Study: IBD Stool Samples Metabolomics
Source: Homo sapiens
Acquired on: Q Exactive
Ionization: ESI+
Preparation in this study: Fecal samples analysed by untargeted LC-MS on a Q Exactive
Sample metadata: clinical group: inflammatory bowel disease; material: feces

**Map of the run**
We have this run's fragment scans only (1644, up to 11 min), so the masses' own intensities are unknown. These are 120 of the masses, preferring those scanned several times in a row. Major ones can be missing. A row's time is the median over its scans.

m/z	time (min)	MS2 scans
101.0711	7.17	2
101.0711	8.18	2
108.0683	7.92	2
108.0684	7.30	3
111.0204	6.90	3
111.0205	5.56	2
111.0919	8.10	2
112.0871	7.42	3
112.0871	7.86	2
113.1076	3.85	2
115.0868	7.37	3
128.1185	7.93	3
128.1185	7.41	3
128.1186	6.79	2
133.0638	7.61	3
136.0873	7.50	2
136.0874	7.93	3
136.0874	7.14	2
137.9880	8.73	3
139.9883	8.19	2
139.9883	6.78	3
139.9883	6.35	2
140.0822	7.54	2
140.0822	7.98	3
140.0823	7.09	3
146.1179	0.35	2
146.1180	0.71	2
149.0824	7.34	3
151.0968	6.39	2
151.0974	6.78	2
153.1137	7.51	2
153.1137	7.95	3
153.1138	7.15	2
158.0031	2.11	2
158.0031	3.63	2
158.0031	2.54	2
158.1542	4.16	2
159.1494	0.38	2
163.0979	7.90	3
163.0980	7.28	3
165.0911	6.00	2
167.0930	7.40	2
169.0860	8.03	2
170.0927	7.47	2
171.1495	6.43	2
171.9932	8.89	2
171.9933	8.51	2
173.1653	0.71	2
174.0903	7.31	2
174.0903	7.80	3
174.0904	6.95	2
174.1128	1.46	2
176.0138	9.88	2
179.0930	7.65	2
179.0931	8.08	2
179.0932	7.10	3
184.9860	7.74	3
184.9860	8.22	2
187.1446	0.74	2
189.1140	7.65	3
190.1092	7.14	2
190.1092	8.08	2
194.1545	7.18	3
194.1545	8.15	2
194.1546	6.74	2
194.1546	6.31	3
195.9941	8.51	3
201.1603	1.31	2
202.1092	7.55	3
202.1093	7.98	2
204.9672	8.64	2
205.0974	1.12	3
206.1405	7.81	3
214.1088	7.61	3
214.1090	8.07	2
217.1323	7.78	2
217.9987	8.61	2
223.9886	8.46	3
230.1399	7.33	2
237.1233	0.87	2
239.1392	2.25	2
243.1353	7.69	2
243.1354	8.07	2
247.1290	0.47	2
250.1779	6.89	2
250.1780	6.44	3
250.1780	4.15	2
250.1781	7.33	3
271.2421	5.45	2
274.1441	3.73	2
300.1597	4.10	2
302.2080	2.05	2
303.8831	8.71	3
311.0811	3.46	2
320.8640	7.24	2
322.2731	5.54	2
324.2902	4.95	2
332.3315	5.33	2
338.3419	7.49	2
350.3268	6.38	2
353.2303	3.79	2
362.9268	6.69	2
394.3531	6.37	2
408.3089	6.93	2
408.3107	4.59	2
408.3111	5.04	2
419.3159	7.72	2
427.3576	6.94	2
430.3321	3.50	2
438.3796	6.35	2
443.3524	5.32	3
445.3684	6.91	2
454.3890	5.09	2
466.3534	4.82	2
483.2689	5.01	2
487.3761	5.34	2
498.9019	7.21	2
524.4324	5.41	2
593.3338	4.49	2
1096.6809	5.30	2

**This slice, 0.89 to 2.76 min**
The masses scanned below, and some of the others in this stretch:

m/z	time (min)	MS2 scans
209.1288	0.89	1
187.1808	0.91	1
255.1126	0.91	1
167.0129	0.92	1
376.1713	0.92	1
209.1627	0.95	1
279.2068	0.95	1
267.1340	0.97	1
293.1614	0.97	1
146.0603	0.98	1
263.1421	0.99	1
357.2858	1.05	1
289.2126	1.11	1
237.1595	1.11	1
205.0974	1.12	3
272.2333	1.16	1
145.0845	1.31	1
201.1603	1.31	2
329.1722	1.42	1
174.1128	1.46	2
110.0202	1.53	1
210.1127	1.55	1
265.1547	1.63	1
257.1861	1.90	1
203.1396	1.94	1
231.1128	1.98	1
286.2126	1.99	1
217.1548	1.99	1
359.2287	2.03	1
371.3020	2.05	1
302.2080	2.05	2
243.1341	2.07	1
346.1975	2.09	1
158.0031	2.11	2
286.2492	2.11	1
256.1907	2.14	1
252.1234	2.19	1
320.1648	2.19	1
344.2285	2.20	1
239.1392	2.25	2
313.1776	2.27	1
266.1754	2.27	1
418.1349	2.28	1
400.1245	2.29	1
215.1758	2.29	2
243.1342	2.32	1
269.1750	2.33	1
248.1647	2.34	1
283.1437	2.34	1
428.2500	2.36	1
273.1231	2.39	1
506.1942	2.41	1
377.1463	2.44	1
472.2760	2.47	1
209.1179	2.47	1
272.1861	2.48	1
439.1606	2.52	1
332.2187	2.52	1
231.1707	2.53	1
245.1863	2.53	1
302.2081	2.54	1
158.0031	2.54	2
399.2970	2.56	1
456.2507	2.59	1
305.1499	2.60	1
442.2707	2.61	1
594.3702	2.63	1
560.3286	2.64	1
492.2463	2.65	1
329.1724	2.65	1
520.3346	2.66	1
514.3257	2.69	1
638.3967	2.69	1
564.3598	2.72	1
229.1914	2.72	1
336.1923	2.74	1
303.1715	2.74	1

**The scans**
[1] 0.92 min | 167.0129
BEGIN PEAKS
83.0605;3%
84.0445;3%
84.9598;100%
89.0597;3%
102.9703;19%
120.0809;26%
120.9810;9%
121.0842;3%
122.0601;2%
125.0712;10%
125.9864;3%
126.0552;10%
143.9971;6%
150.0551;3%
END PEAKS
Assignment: Reads as calcium adduct ion (CaC5H7N2O2+). Confidence 0.86.

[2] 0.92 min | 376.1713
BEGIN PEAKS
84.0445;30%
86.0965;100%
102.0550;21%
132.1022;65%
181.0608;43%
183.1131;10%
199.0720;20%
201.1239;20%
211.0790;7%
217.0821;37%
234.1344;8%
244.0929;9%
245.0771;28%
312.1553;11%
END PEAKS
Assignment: Likely formula C15H25N3O8 ([M+H]+, ion C15H26N3O8+). Confidence 0.94. Likely class: Polypeptides.
Chance of each structure for C15H25N3O8 [M+H]+:
- 0.10 Asp-Glu-Leu, CC(C)CC(NC(=O)C(CCC(=O)O)NC(=O)C(N)CC(=O)O)C(=O)O
- 0.07 Asp-Glu-Ile, CCC(C)C(NC(=O)C(CCC(=O)O)NC(=O)C(N)CC(=O)O)C(=O)O
- 0.04 Glu-Asp-Ile, CCC(C)C(NC(=O)C(CC(=O)O)NC(=O)C(N)CCC(=O)O)C(=O)O
- 0.79 not listed
Assigned peaks:
- 84.0445 = C4H6NO+
- 86.0965 = C5H12N+
- 102.0550 = C4H8NO2+
- 132.1022 = C6H14NO2+
- 181.0608 = C8H9N2O3+ (C7H17NO5 lost)
- 183.1131 = C9H15N2O2+ (C6H11NO6 lost)
- 199.0720 = C8H11N2O4+ (C7H15NO4 lost)
- 201.1239 = C9H17N2O3+ (C6H9NO5 lost)
- 217.0821 = C8H13N2O5+ (C7H13NO3 lost)
- 234.1344 = C10H20NO5+ (C5H6N2O3 lost)
- 244.0929 = C9H14N3O5+ (C6H12O3 lost)
- 245.0771 = C9H13N2O6+ (C6H13NO2 lost)
- 312.1553 = C14H22N3O5+ (CH2O2 + H2O lost)

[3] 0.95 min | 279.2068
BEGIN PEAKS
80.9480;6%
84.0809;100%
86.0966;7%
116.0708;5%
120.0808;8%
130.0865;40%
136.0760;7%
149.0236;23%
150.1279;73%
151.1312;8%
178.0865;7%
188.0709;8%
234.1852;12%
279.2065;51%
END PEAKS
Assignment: The ion is C16H27N2O2+. Confidence 0.99. Likely class: Carboxylic acids and derivatives.
Assigned peaks:
- 84.0809 = C5H10N+ (C11H17NO2 lost)
- 86.0966 = C5H12N+ (C11H15NO2 lost)
- 116.0708 = C5H10NO2+ (C11H17N lost)
- 120.0808 = C8H10N+ (C8H17NO2 lost)
- 130.0865 = C6H12NO2+ (C10H15N lost)
- 136.0760 = C8H10NO+ (C8H17NO lost)
- 150.1279 = C10H16N+ (C6H11NO2 lost)
- 178.0865 = C10H12NO2+ (C6H15N lost)
- 234.1852 = C15H24NO+ (CH3NO lost)
- 279.2065 = C16H27N2O2+ precursor

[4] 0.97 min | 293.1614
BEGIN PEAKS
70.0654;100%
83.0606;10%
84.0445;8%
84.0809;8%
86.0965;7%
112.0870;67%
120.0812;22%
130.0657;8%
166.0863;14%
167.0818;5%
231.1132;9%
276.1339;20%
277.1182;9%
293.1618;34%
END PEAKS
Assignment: Tentative composition C14H21N4O3+. Confidence 0.58.
Assigned peaks:
- 70.0654 = C4H8N+
- 83.0606 = C4H7N2+
- 84.0445 = C4H6NO+
- 84.0809 = C5H10N+
- 86.0965 = C5H12N+
- 112.0870 = C5H10N3+ (C9H11NO3 lost)
- 120.0812 = C8H10N+ (C6H11N3O3 lost)
- 130.0657 = C9H8N+ (C5H13N3O3 lost)
- 166.0863 = C9H12NO2+ (C5H9N3O lost)
- 167.0818 = C8H11N2O2+ (C6H10N2O lost)
- 231.1132 = C13H15N2O2+ (CH6N2O lost)
- 276.1339 = C14H18N3O3+ (NH3 lost)
- 293.1618 = C14H21N4O3+ precursor

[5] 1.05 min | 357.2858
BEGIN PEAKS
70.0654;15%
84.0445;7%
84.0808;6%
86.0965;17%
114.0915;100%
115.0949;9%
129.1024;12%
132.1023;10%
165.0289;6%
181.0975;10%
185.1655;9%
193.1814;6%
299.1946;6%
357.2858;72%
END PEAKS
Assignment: Low-mass fragments fit 132.1023 C6H14NO2+, 129.1024 C6H13N2O+, 114.0915 C6H12NO+, 86.0965 C5H12N+, 84.0808 C5H10N+, 84.0445 C4H6NO+, 70.0654 C4H8N+. Possible markers: 86.0965 (leucine or isoleucine immonium). Formula candidates: C18H37N4O3+ 0.12. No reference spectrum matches.

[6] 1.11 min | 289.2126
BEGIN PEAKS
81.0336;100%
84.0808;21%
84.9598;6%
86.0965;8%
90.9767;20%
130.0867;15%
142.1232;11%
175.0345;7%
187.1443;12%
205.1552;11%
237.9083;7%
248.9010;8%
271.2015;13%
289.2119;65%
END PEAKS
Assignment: Likely formula C14H28N2O4 ([M+H]+, ion C14H29N2O4+). Confidence 0.83.
Assigned peaks:
- 81.0336 = C5H5O+
- 84.0808 = C5H10N+
- 86.0965 = C5H12N+
- 130.0867 = C6H12NO2+ (C8H17NO2 lost)
- 142.1232 = C8H16NO+ (C6H13NO3 lost)
- 187.1443 = C9H19N2O2+ (C5H10O2 lost)
- 205.1552 = C9H21N2O3+ (C5H8O lost)
- 271.2015 = C14H27N2O3+ (H2O lost)
- 289.2119 = C14H29N2O4+ precursor

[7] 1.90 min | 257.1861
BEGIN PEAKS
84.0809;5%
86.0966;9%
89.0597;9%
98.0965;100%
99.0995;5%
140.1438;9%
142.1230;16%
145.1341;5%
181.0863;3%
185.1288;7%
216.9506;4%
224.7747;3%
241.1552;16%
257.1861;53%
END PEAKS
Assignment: Likely formula C13H24N2O3 ([M+H]+, ion C13H25N2O3+). Confidence 0.78. Likely class: Carboxylic acids and derivatives. This scan alone may not settle the call.
Chance of each structure for C13H24N2O3 [M+H]+:
- 0.08 3-methyl-2-(3-piperidin-1-ylpropanoylamino)butanoic acid, CC(C)C(NC(=O)CCN1CCCCC1)C(=O)O
- 0.06 4-methyl-2-[(2-piperidin-1-ylacetyl)amino]pentanoic acid, CC(C)CC(NC(=O)CN1CCCCC1)C(=O)O
- 0.04 3-methyl-2-[(2-piperidin-1-ylacetyl)amino]pentanoic acid, CCC(C)C(NC(=O)CN1CCCCC1)C(=O)O
- 0.82 not listed
Assigned peaks:
- 84.0809 = C5H10N+ (C8H15NO3 lost)
- 86.0966 = C5H12N+ (C8H13NO3 lost)
- 98.0965 = C6H12N+ (C7H13NO3 lost)
- 140.1438 = C9H18N+ (C4H7NO3 lost)
- 142.1230 = C8H16NO+ (C5H9NO2 lost)
- 145.1341 = C7H17N2O+ (C6H8O2 lost)
- 185.1288 = C9H17N2O2+ (C4H8O lost)
- 241.1552 = C12H21N2O3+ (CH4 lost)
- 257.1861 = C13H25N2O3+ precursor

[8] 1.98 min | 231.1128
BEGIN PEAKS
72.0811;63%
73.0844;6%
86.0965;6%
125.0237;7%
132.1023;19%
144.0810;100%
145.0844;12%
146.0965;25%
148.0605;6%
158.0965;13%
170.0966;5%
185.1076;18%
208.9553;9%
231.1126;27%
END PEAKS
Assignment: Likely formula C13H14N2O2 ([M+H]+, ion C13H15N2O2+). Confidence 0.94.
Chance of each structure for C13H14N2O2 [M+H]+:
- 0.15 CN1Cc2[nH]c3ccccc3c2CC1C(=O)O
- 0.06 Cc1cccc2c3c([nH]c12)CNC(C(=O)O)C3
- 0.05 Cc1ccc2[nH]c3c(c2c1)CC(C(=O)O)NC3
- 0.74 not listed
Assigned peaks:
- 72.0811 = C4H10N+ (C9H5NO2 lost)
- 144.0810 = C10H10N+ (C3H5NO2 lost)
- 146.0965 = C10H12N+ (C3H3NO2 lost)
- 158.0965 = C11H12N+ (C2H3NO2 lost)
- 170.0966 = C12H12N+ (CH3NO2 lost)
- 185.1076 = C12H13N2+ (CH2O2 lost)
- 231.1126 = C13H15N2O2+ precursor

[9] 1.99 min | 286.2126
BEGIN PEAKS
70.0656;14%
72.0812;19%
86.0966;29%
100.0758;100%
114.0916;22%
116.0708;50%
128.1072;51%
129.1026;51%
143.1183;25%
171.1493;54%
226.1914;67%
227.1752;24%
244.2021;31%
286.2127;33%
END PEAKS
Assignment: Likely formula C14H27N3O3 ([M+H]+, ion C14H28N3O3+). Confidence 0.95. Likely class: Carboxylic acids and derivatives.
Assigned peaks:
- 70.0656 = C4H8N+
- 72.0812 = C4H10N+
- 86.0966 = C5H12N+
- 100.0758 = C5H10NO+ (C9H18N2O2 lost)
- 114.0916 = C6H12NO+ (C8H16N2O2 lost)
- 116.0708 = C5H10NO2+ (C9H18N2O lost)
- 128.1072 = C7H14NO+ (C7H14N2O2 lost)
- 129.1026 = C6H13N2O+ (C8H15NO2 lost)
- 143.1183 = C7H15N2O+ (C7H13NO2 lost)
- 171.1493 = C9H19N2O+ (C5H9NO2 lost)
- 226.1914 = C12H24N3O+ (C2H4O2 lost)
- 227.1752 = C12H23N2O2+ (C2H5NO lost)
- 244.2021 = C12H26N3O2+ (C2H2O lost)
- 286.2127 = C14H28N3O3+ precursor

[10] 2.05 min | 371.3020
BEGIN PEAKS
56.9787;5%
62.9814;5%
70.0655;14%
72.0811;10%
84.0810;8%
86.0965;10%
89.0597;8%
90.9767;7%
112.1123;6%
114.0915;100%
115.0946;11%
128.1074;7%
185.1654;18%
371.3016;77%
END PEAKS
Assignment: Low-mass fragments fit 128.1074 C7H14NO+, 114.0915 C6H12NO+, 112.1123 C7H14N+, 89.0597 C4H9O2+, 86.0965 C5H12N+, 84.0810 C5H10N+, 72.0811 C4H10N+, 70.0655 C4H8N+. Formula candidates: C19H39N4O3+ 0.38. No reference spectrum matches.

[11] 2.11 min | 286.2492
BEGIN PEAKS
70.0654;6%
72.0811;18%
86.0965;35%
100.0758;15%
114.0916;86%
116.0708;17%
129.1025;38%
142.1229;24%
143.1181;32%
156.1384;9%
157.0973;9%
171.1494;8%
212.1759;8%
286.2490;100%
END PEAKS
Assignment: Tentative composition C15H32N3O2+. Confidence 0.81.
Assigned peaks:
- 70.0654 = C4H8N+
- 72.0811 = C4H10N+
- 86.0965 = C5H12N+
- 100.0758 = C5H10NO+ (C10H22N2O lost)
- 114.0916 = C6H12NO+ (C9H20N2O lost)
- 116.0708 = C5H10NO2+ (C10H22N2 lost)
- 129.1025 = C6H13N2O+ (C9H19NO lost)
- 142.1229 = C8H16NO+ (C7H16N2O lost)
- 143.1181 = C7H15N2O+ (C8H17NO lost)
- 156.1384 = C9H18NO+ (C6H14N2O lost)
- 157.0973 = C7H13N2O2+ (C8H19N lost)
- 171.1494 = C9H19N2O+ (C6H13NO lost)
- 212.1759 = C11H22N3O+ (C4H10O lost)
- 286.2490 = C15H32N3O2+ precursor

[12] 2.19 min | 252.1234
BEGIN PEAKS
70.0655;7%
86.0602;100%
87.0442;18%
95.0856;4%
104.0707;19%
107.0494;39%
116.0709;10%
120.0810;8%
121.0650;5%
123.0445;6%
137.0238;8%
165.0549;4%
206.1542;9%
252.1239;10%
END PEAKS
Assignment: Likely formula C13H17NO4 ([M+H]+, ion C13H18NO4+). Confidence 0.93. Likely class: Carboxylic acids and derivatives.
Chance of each structure for C13H17NO4 [M+H]+:
- 0.21 O=C(O)CCCNC(=O)CCc1ccc(O)cc1 (in silico)
- 0.79 not listed
Assigned peaks:
- 70.0655 = C4H8N+ (C9H10O4 lost)
- 86.0602 = C4H8NO+ (C9H10O3 lost)
- 87.0442 = C4H7O2+ (C9H11NO2 lost)
- 95.0856 = C7H11+ (C6H7NO4 lost)
- 104.0707 = C4H10NO2+ (C9H8O2 lost)
- 107.0494 = C7H7O+ (C6H11NO3 lost)
- 116.0709 = C5H10NO2+ (C8H8O2 lost)
- 120.0810 = C8H10N+ (C5H8O4 lost)
- 121.0650 = C8H9O+ (C5H9NO3 lost)
- 123.0445 = C7H7O2+ (C6H11NO2 lost)
- 137.0238 = C7H5O3+ (C6H13NO lost)
- 165.0549 = C9H9O3+ (C4H9NO lost)
- 252.1239 = C13H18NO4+ precursor

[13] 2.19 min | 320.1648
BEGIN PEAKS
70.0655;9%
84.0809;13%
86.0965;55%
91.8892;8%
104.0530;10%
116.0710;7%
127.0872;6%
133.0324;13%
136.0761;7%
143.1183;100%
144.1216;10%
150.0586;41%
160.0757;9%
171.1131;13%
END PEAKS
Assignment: Likely formula C13H25N3O4S ([M+H]+, ion C13H26N3O4S+). Confidence 0.96.
Chance of each structure for C13H25N3O4S [M+H]+:
- 0.21 Gly-Leu-Met, CSCCC(NC(=O)C(CC(C)C)NC(=O)CN)C(=O)O
- 0.04 Gly-Ile-Met, CCC(C)C(NC(=O)CN)C(=O)NC(CCSC)C(=O)O
- 0.75 not listed
Assigned peaks:
- 70.0655 = C4H8N+
- 84.0809 = C5H10N+
- 86.0965 = C5H12N+
- 104.0530 = C4H10NS+
- 116.0710 = C5H10NO2+
- 127.0872 = C6H11N2O+ (C7H15NO3S lost)
- 133.0324 = C5H9O2S+ (C8H17N3O2 lost)
- 136.0761 = C8H10NO+
- 143.1183 = C7H15N2O+ (C6H11NO3S lost)
- 150.0586 = C5H12NO2S+ (C8H14N2O2 lost)
- 160.0757 = C10H10NO+
- 171.1131 = C8H15N2O2+ (C5H11NO2S lost)

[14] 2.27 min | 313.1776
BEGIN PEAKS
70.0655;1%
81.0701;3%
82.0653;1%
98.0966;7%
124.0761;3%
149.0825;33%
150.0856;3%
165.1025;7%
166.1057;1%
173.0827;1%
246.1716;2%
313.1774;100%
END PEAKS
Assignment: Level 2: Tofacitinib | C16H20N6O | [M+H]+ | CC1CCN(C(=O)CC#N)CC1N(C)c1ncnc2[nH]ccc12. (Organoheterocyclic compounds > Piperidines).
Assigned peaks:
- 81.0701 = C6H9+
- 82.0653 = C5H8N+
- 98.0966 = C6H12N+
- 124.0761 = C7H10NO+ (C9H11N5 lost)
- 149.0825 = C7H9N4+ (*N(C)c1ncnc2[nH]ccc12)
- 165.1025 = C9H13N2O+ (*C1CN(C(=O)CC#N)CCC1C)
- 173.0827 = C9H9N4+ (C7H12N2O lost)
- 246.1716 = C13H20N5+ (*N1CCC(C)C(N(C)c2ncnc3[nH]ccc23)C1)
- 313.1774 = C16H21N6O+ precursor

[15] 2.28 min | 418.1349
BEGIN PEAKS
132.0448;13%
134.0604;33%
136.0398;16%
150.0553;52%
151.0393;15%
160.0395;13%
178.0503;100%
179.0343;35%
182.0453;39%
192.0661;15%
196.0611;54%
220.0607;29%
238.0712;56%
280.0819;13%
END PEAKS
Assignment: The ion is C17H24NO11+. Confidence 1.00.
Assigned peaks:
- 132.0448 = C8H6NO+
- 134.0604 = C8H8NO+
- 136.0398 = C7H6NO2+
- 150.0553 = C8H8NO2+
- 151.0393 = C8H7O3+
- 160.0395 = C9H6NO2+
- 178.0503 = C9H8NO3+
- 179.0343 = C9H7O4+
- 182.0453 = C8H8NO4+
- 192.0661 = C10H10NO3+
- 196.0611 = C9H10NO4+
- 220.0607 = C11H10NO4+ (C6H14O7 lost)
- 238.0712 = C11H12NO5+ (C6H12O6 lost)
- 280.0819 = C13H14NO6+ (C4H10O5 lost)

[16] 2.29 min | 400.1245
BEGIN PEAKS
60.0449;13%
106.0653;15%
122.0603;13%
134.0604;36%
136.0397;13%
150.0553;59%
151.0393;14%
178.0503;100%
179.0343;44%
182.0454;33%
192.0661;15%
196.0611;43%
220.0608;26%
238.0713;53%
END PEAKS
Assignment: The ion is C17H22NO10+. Confidence 1.00.
Assigned peaks:
- 60.0449 = C2H6NO+
- 106.0653 = C7H8N+
- 122.0603 = C7H8NO+
- 134.0604 = C8H8NO+
- 136.0397 = C7H6NO2+
- 150.0553 = C8H8NO2+
- 151.0393 = C8H7O3+
- 178.0503 = C9H8NO3+
- 179.0343 = C9H7O4+
- 182.0454 = C8H8NO4+
- 192.0661 = C10H10NO3+
- 196.0611 = C9H10NO4+
- 220.0608 = C11H10NO4+ (C6H12O6 lost)
- 238.0713 = C11H12NO5+ (C6H10O5 lost)

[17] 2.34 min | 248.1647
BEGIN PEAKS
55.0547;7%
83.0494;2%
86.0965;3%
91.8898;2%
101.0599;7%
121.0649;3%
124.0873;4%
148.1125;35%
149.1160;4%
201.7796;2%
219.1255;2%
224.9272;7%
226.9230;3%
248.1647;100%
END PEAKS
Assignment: The ion is C15H22NO2+. Confidence 0.99.
Assigned peaks:
- 55.0547 = C4H7+ (C11H15NO2 lost)
- 83.0494 = C5H7O+ (C10H15NO lost)
- 86.0965 = C5H12N+ (C10H10O2 lost)
- 101.0599 = C5H9O2+ (C10H13N lost)
- 121.0649 = C8H9O+ (C7H13NO lost)
- 148.1125 = C10H14N+ (C5H8O2 lost)
- 248.1647 = C15H22NO2+ precursor

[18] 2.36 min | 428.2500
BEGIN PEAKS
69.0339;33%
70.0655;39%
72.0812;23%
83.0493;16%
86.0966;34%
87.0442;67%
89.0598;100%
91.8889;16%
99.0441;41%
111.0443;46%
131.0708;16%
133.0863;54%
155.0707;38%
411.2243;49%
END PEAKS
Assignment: The ion is C18H38NO10+. Confidence 0.94.
Assigned peaks:
- 69.0339 = C4H5O+
- 83.0493 = C5H7O+
- 87.0442 = C4H7O2+
- 89.0598 = C4H9O2+
- 99.0441 = C5H7O2+
- 111.0443 = C6H7O2+
- 131.0708 = C6H11O3+
- 133.0863 = C6H13O3+
- 155.0707 = C8H11O3+
- 411.2243 = C18H35O10+ (NH3 lost)

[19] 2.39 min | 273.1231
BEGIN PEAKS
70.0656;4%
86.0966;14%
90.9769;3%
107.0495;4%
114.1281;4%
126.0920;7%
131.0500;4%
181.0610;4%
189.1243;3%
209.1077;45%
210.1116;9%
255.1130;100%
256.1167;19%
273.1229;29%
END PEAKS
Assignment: Likely formula C15H16N2O3 ([M+H]+, ion C15H17N2O3+). Confidence 0.78. Likely class: Carboxylic acids and derivatives.
Assigned peaks:
- 70.0656 = C4H8N+
- 86.0966 = C5H12N+ (C10H5NO3 lost)
- 107.0495 = C7H7O+ (C8H10N2O2 lost)
- 126.0920 = C7H12NO+ (C8H5NO2 lost)
- 181.0610 = C8H9N2O3+ (C7H8 lost)
- 209.1077 = C14H13N2+ (CH2O2 + H2O lost)
- 255.1130 = C15H15N2O2+ (H2O lost)
- 273.1229 = C15H17N2O3+ precursor

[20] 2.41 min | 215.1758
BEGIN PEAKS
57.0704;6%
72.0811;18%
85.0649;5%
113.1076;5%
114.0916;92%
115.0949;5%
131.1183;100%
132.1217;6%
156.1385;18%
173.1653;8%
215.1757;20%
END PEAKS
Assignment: The ion is C11H23N2O2+. Confidence 0.99.
Assigned peaks:
- 57.0704 = C4H9+ (C7H14N2O2 lost)
- 72.0811 = C4H10N+ (C7H13NO2 lost)
- 85.0649 = C5H9O+ (C6H14N2O lost)
- 113.1076 = C6H13N2+ (C5H10O2 lost)
- 114.0916 = C6H12NO+ (C5H11NO lost)
- 131.1183 = C6H15N2O+ (C5H8O lost)
- 156.1385 = C9H18NO+ (C2H5NO lost)
- 173.1653 = C9H21N2O+ (C2H2O lost)
- 215.1757 = C11H23N2O2+ precursor

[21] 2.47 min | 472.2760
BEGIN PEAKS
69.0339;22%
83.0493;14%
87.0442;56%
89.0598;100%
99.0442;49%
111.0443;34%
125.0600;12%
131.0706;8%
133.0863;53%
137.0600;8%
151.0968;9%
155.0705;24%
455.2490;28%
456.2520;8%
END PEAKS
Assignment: Likely formula C20H38O11 ([M+NH4]+, ion C20H42NO11+). Confidence 0.97.
Chance of each structure for C20H38O11 [M+NH4]+:
- 0.12 OCCOCCOCCOCCOC1COC2C(OCCOCCOCCO)COC12 (in silico)
- 0.03 OCCOCCOCCOCCOC=COC=COCCOCCOCCOCCO (in silico)
- 0.85 not listed
Assigned peaks:
- 69.0339 = C4H5O+
- 83.0493 = C5H7O+
- 87.0442 = C4H7O2+
- 89.0598 = C4H9O2+
- 99.0442 = C5H7O2+
- 111.0443 = C6H7O2+
- 125.0600 = C7H9O2+
- 131.0706 = C6H11O3+
- 133.0863 = C6H13O3+
- 137.0600 = C8H9O2+
- 151.0968 = C6H15O4+
- 155.0705 = C8H11O3+
- 455.2490 = C20H39O11+ (NH3 lost)

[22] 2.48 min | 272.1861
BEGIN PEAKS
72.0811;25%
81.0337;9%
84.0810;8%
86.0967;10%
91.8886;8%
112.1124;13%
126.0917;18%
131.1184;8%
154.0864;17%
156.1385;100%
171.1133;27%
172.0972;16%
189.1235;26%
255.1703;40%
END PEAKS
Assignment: Tentative composition C14H26NO4+. This scan alone may not settle the call. Confidence 0.75.
Assigned peaks:
- 72.0811 = C4H10N+
- 81.0337 = C5H5O+ (C9H21NO3 lost)
- 84.0810 = C5H10N+ (C9H16O4 lost)
- 86.0967 = C5H12N+ (C9H14O4 lost)
- 112.1124 = C7H14N+ (C7H12O4 lost)
- 126.0917 = C7H12NO+ (C7H14O3 lost)
- 154.0864 = C8H12NO2+ (C6H14O2 lost)
- 156.1385 = C9H18NO+ (C5H8O3 lost)
- 172.0972 = C8H14NO3+ (C6H12O lost)

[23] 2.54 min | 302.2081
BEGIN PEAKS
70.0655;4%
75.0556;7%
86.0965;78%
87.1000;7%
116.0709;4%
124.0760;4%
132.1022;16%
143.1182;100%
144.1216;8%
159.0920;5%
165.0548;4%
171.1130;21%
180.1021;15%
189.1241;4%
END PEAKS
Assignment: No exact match. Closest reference: ValylIsoleucine, CCC(C)C(NC(=O)C(N)C(C)C)C(=O)O ([M+H]+ 231.1703), shifted by +71.0371 (+C3H5NO). Formula C14H27N3O4, [M+H]+. The link is tentative.
Assigned peaks:
- 70.0655 = C4H8N+
- 86.0965 = C5H12N+
- 116.0709 = C5H10NO2+ (C9H18N2O2 lost)
- 132.1022 = C6H14NO2+ (C8H14N2O2 lost)
- 143.1182 = C7H15N2O+ (C7H13NO3 lost)

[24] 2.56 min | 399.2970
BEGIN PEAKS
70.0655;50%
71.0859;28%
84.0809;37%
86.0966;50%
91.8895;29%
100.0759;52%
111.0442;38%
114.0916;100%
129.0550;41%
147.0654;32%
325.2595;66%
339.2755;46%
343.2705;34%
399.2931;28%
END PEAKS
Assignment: Likely formula C20H38N4O4 ([M+H]+, ion C20H39N4O4+). Confidence 0.70.
Assigned peaks:
- 70.0655 = C4H8N+
- 71.0859 = C5H11+
- 84.0809 = C5H10N+
- 86.0966 = C5H12N+
- 100.0759 = C5H10NO+
- 111.0442 = C6H7O2+
- 114.0916 = C6H12NO+
- 129.0550 = C6H9O3+
- 147.0654 = C6H11O4+
- 325.2595 = C17H33N4O2+ (C3H6O2 lost)
- 339.2755 = C18H35N4O2+ (C2H4O2 lost)
- 343.2705 = C17H35N4O3+ (C3H4O lost)
- 399.2931 = C20H39N4O4+ precursor

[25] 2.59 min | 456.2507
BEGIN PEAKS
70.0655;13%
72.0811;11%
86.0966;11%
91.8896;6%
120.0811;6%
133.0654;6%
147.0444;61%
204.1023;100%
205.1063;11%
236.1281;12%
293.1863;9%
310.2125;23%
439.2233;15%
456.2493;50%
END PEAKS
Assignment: Likely formula C25H33N3O5 ([M+H]+, ion C25H34N3O5+). Confidence 0.96. Likely class: Cinnamic acids and derivatives.
Chance of each structure for C25H33N3O5 [M+H]+:
- 0.11 NCCCNCCCCN(C(=O)C=Cc1ccc(O)cc1)C(=O)CCc1ccc(O)c(O)c1
- 0.06 O=C(C=Cc1ccc(O)cc1)NCCCNCCCCNC(=O)CCc1ccc(O)c(O)c1 (in silico)
- 0.83 not listed
Assigned peaks:
- 70.0655 = C4H8N+
- 72.0811 = C4H10N+
- 86.0966 = C5H12N+
- 120.0811 = C8H10N+
- 133.0654 = C9H9O+
- 147.0444 = C9H7O2+
- 204.1023 = C12H14NO2+
- 236.1281 = C13H18NO3+
- 293.1863 = C16H25N2O3+ (C9H9NO2 lost)
- 310.2125 = C16H28N3O3+ (C9H6O2 lost)
- 439.2233 = C25H31N2O5+ (NH3 lost)
- 456.2493 = C25H34N3O5+ precursor

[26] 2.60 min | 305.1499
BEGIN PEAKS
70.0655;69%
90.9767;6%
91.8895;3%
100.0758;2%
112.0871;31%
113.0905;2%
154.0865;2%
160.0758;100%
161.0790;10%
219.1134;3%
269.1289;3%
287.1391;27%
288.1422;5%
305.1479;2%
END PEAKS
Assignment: Likely formula C16H20N2O4 ([M+H]+, ion C16H21N2O4+). Confidence 0.95. Likely class: Indoles and derivatives.
Chance of each structure for C16H20N2O4 [M+H]+:
- 0.22 O=C(O)CCCCC(=O)NCCc1c[nH]c2ccc(O)cc12 (in silico)
- 0.78 not listed
Assigned peaks:
- 70.0655 = C4H8N+
- 160.0758 = C10H10NO+ (C6H11NO3 lost)
- 287.1391 = C16H19N2O3+ (H2O lost)
- 305.1479 = C16H21N2O4+ precursor

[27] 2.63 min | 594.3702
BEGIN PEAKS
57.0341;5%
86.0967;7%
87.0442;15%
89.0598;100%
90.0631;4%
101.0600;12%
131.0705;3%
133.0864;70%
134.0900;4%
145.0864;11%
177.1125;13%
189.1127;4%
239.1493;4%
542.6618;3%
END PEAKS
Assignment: Likely formula C25H52O14 ([M+NH4]+, ion C25H56NO14+). Confidence 0.96. Likely class: Glycerolipids.
Chance of each structure for C25H52O14 [M+NH4]+:
- 0.07 OCCOCCOCCOCCOCCOCCOCC(O)COCCOCCOCCOCCOCCO (in silico)
- 0.05 OCCOCCOCCOCCOCCOCCOCCOCCOCCOCCOCCOCC(O)CO (in silico)
- 0.04 COC(O)COCCOCCOCCOCCOCCOCCOCCOCCOCCOCCOCCO
- 0.03 OCCOCCOCCOCCOCCOCCOCCOCC(O)COCCOCCOCCOCCO (in silico)
- 0.81 not listed
Assigned peaks:
- 57.0341 = C3H5O+
- 87.0442 = C4H7O2+
- 89.0598 = C4H9O2+
- 101.0600 = C5H9O2+
- 133.0864 = C6H13O3+
- 145.0864 = C7H13O3+
- 177.1125 = C8H17O4+
- 189.1127 = C9H17O4+

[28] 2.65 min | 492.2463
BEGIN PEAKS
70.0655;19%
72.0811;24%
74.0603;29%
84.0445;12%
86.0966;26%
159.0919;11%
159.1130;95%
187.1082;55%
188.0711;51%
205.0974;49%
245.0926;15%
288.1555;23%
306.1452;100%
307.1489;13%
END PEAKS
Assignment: Likely formula C23H33N5O7 ([M+H]+, ion C23H34N5O7+). Confidence 0.98.
Chance of each structure for C23H33N5O7 [M+H]+:
- 0.21 CC(C)C(NC(=O)C(N)CO)C(=O)NC(C(=O)NC(Cc1c[nH]c2ccccc12)C(=O)O)C(C)O (in silico)
- 0.79 not listed
Assigned peaks:
- 70.0655 = C4H8N+
- 72.0811 = C4H10N+
- 74.0603 = C3H8NO+
- 84.0445 = C4H6NO+
- 86.0966 = C5H12N+
- 159.0919 = C10H11N2+
- 159.1130 = C7H15N2O2+
- 187.1082 = C8H15N2O3+
- 188.0711 = C11H10NO2+
- 205.0974 = C11H13N2O2+
- 245.0926 = C13H13N2O3+
- 288.1555 = C12H22N3O5+
- 306.1452 = C15H20N3O4+ (C8H14N2O3 lost)

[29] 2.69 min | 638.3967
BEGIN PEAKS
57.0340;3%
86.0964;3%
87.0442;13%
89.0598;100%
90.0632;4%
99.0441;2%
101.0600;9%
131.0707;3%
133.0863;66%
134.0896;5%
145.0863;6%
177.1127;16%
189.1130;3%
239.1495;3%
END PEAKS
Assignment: Likely formula C27H56O15 ([M+NH4]+, ion C27H60NO15+). Confidence 0.94. Likely class: Glycerolipids.
Chance of each structure for C27H56O15 [M+NH4]+:
- 0.11 OCCOCCOCCOCCOCCOCCOCCOCCOCCOCCOCCOCOCCOCCO
- 0.10 OCCOCCOCCOCCOCCOCCOCC(O)COCCOCCOCCOCCOCCOCCO (in silico)
- 0.79 not listed
Assigned peaks:
- 87.0442 = C4H7O2+
- 89.0598 = C4H9O2+
- 101.0600 = C5H9O2+
- 133.0863 = C6H13O3+
- 145.0863 = C7H13O3+
- 177.1127 = C8H17O4+

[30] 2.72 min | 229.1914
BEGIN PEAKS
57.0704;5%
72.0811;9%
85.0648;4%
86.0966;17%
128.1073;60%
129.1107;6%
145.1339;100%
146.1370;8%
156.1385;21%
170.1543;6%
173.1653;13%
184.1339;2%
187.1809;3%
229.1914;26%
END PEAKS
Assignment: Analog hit: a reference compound | CCC(=O)NCCCCCNC(C)=O | [M+H]+ | delta +28.0313 | +C2H4. So [M+H]+ of C12H24N2O2. The scaffold is a hypothesis.
Assigned peaks:
- 72.0811 = C4H10N+ (C8H15NO2 lost)
- 85.0648 = C5H9O+ (C7H16N2O lost)
- 86.0966 = C5H12N+ (C7H13NO2 lost)
- 128.1073 = C7H14NO+ (C5H11NO lost)
- 145.1339 = C7H17N2O+ (C5H8O lost)
- 156.1385 = C9H18NO+ (C3H7NO lost)
- 170.1543 = C10H20NO+ (C2H5NO lost)
- 173.1653 = C9H21N2O+ (C3H4O lost)
- 184.1339 = C10H18NO2+ (C2H7N lost)
- 187.1809 = C10H23N2O+ (C2H2O lost)
- 229.1914 = C12H25N2O2+ precursor

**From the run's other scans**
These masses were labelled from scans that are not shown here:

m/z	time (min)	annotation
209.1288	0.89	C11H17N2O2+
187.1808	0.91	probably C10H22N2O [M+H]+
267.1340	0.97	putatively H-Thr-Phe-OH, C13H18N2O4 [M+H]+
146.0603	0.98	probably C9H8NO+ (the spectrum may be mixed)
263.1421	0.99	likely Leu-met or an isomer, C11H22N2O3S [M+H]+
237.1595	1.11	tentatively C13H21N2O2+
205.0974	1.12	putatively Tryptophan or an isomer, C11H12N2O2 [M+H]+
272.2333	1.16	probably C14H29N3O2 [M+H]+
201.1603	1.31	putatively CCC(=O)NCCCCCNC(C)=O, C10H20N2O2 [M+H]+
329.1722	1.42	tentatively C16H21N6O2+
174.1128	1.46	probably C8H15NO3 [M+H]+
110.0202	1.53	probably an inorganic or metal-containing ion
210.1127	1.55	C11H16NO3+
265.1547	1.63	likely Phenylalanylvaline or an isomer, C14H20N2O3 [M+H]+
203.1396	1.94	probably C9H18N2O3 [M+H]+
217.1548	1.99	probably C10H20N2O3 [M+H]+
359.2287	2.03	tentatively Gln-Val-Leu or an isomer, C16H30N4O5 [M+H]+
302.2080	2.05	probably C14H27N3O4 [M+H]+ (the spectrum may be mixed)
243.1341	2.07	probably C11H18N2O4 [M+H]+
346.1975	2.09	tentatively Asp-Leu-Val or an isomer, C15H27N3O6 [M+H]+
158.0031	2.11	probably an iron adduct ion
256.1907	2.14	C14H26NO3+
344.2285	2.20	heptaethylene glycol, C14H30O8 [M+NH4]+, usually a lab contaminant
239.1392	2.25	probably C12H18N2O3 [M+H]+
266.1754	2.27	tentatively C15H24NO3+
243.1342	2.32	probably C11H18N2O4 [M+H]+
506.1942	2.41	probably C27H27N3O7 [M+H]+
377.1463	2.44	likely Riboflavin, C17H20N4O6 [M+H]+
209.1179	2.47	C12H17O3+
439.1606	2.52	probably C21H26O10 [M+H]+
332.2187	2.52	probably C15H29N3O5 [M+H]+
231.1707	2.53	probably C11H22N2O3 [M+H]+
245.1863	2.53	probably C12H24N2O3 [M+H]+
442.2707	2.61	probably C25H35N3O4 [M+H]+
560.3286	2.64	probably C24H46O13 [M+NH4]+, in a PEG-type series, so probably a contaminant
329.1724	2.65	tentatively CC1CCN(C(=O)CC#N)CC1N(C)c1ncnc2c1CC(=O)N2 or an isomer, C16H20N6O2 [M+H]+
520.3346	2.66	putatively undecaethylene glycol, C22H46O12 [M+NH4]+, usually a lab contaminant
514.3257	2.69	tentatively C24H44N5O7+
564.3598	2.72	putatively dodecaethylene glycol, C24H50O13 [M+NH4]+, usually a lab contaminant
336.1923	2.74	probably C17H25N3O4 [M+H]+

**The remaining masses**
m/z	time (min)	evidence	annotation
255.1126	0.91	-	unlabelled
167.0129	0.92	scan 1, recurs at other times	probably a calcium adduct ion (perhaps background, or a peak's tail)
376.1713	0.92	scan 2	probably C15H25N3O8 [M+H]+
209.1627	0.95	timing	probably [M+Na]+ of the molecule that gives 187.1808 (C10H22N2O)
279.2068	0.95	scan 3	C16H27N2O2+
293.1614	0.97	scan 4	tentatively C14H21N4O3+
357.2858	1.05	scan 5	unlabelled
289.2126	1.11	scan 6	probably C14H28N2O4 [M+H]+
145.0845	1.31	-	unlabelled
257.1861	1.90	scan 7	probably C13H24N2O3 [M+H]+
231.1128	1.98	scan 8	probably C13H14N2O2 [M+H]+
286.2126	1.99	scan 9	probably C14H27N3O3 [M+H]+
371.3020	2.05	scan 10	unlabelled
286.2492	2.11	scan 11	tentatively C15H32N3O2+
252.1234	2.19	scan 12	probably C13H17NO4 [M+H]+
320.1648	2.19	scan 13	probably C13H25N3O4S [M+H]+
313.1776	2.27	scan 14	putatively Tofacitinib, C16H20N6O [M+H]+
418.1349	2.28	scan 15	C17H24NO11+
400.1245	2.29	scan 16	C17H22NO10+
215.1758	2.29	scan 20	C11H23N2O2+
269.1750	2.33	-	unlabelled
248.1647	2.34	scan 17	C15H22NO2+
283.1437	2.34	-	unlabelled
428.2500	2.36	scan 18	C18H38NO10+, in a PEG-type series, so probably a contaminant
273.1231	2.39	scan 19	probably C15H16N2O3 [M+H]+
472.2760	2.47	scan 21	probably C20H38O11 [M+NH4]+, in a PEG-type series, so probably a contaminant
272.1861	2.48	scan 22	tentatively C14H26NO4+
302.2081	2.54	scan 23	probably C14H27N3O4 [M+H]+
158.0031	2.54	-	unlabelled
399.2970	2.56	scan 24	probably C20H38N4O4 [M+H]+
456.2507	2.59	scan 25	probably C25H33N3O5 [M+H]+
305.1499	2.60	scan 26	probably C16H20N2O4 [M+H]+
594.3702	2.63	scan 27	probably C25H52O14 [M+NH4]+
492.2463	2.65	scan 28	probably C23H33N5O7 [M+H]+
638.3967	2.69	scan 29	probably C27H56O15 [M+NH4]+
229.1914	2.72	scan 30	probably C12H24N2O2 [M+H]+
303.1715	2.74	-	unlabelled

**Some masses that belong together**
- At 0.91 min, 2 masses probably come from one molecule, C10H22N2O: 187.1808 [M+H]+ and 209.1627 [M+Na]+.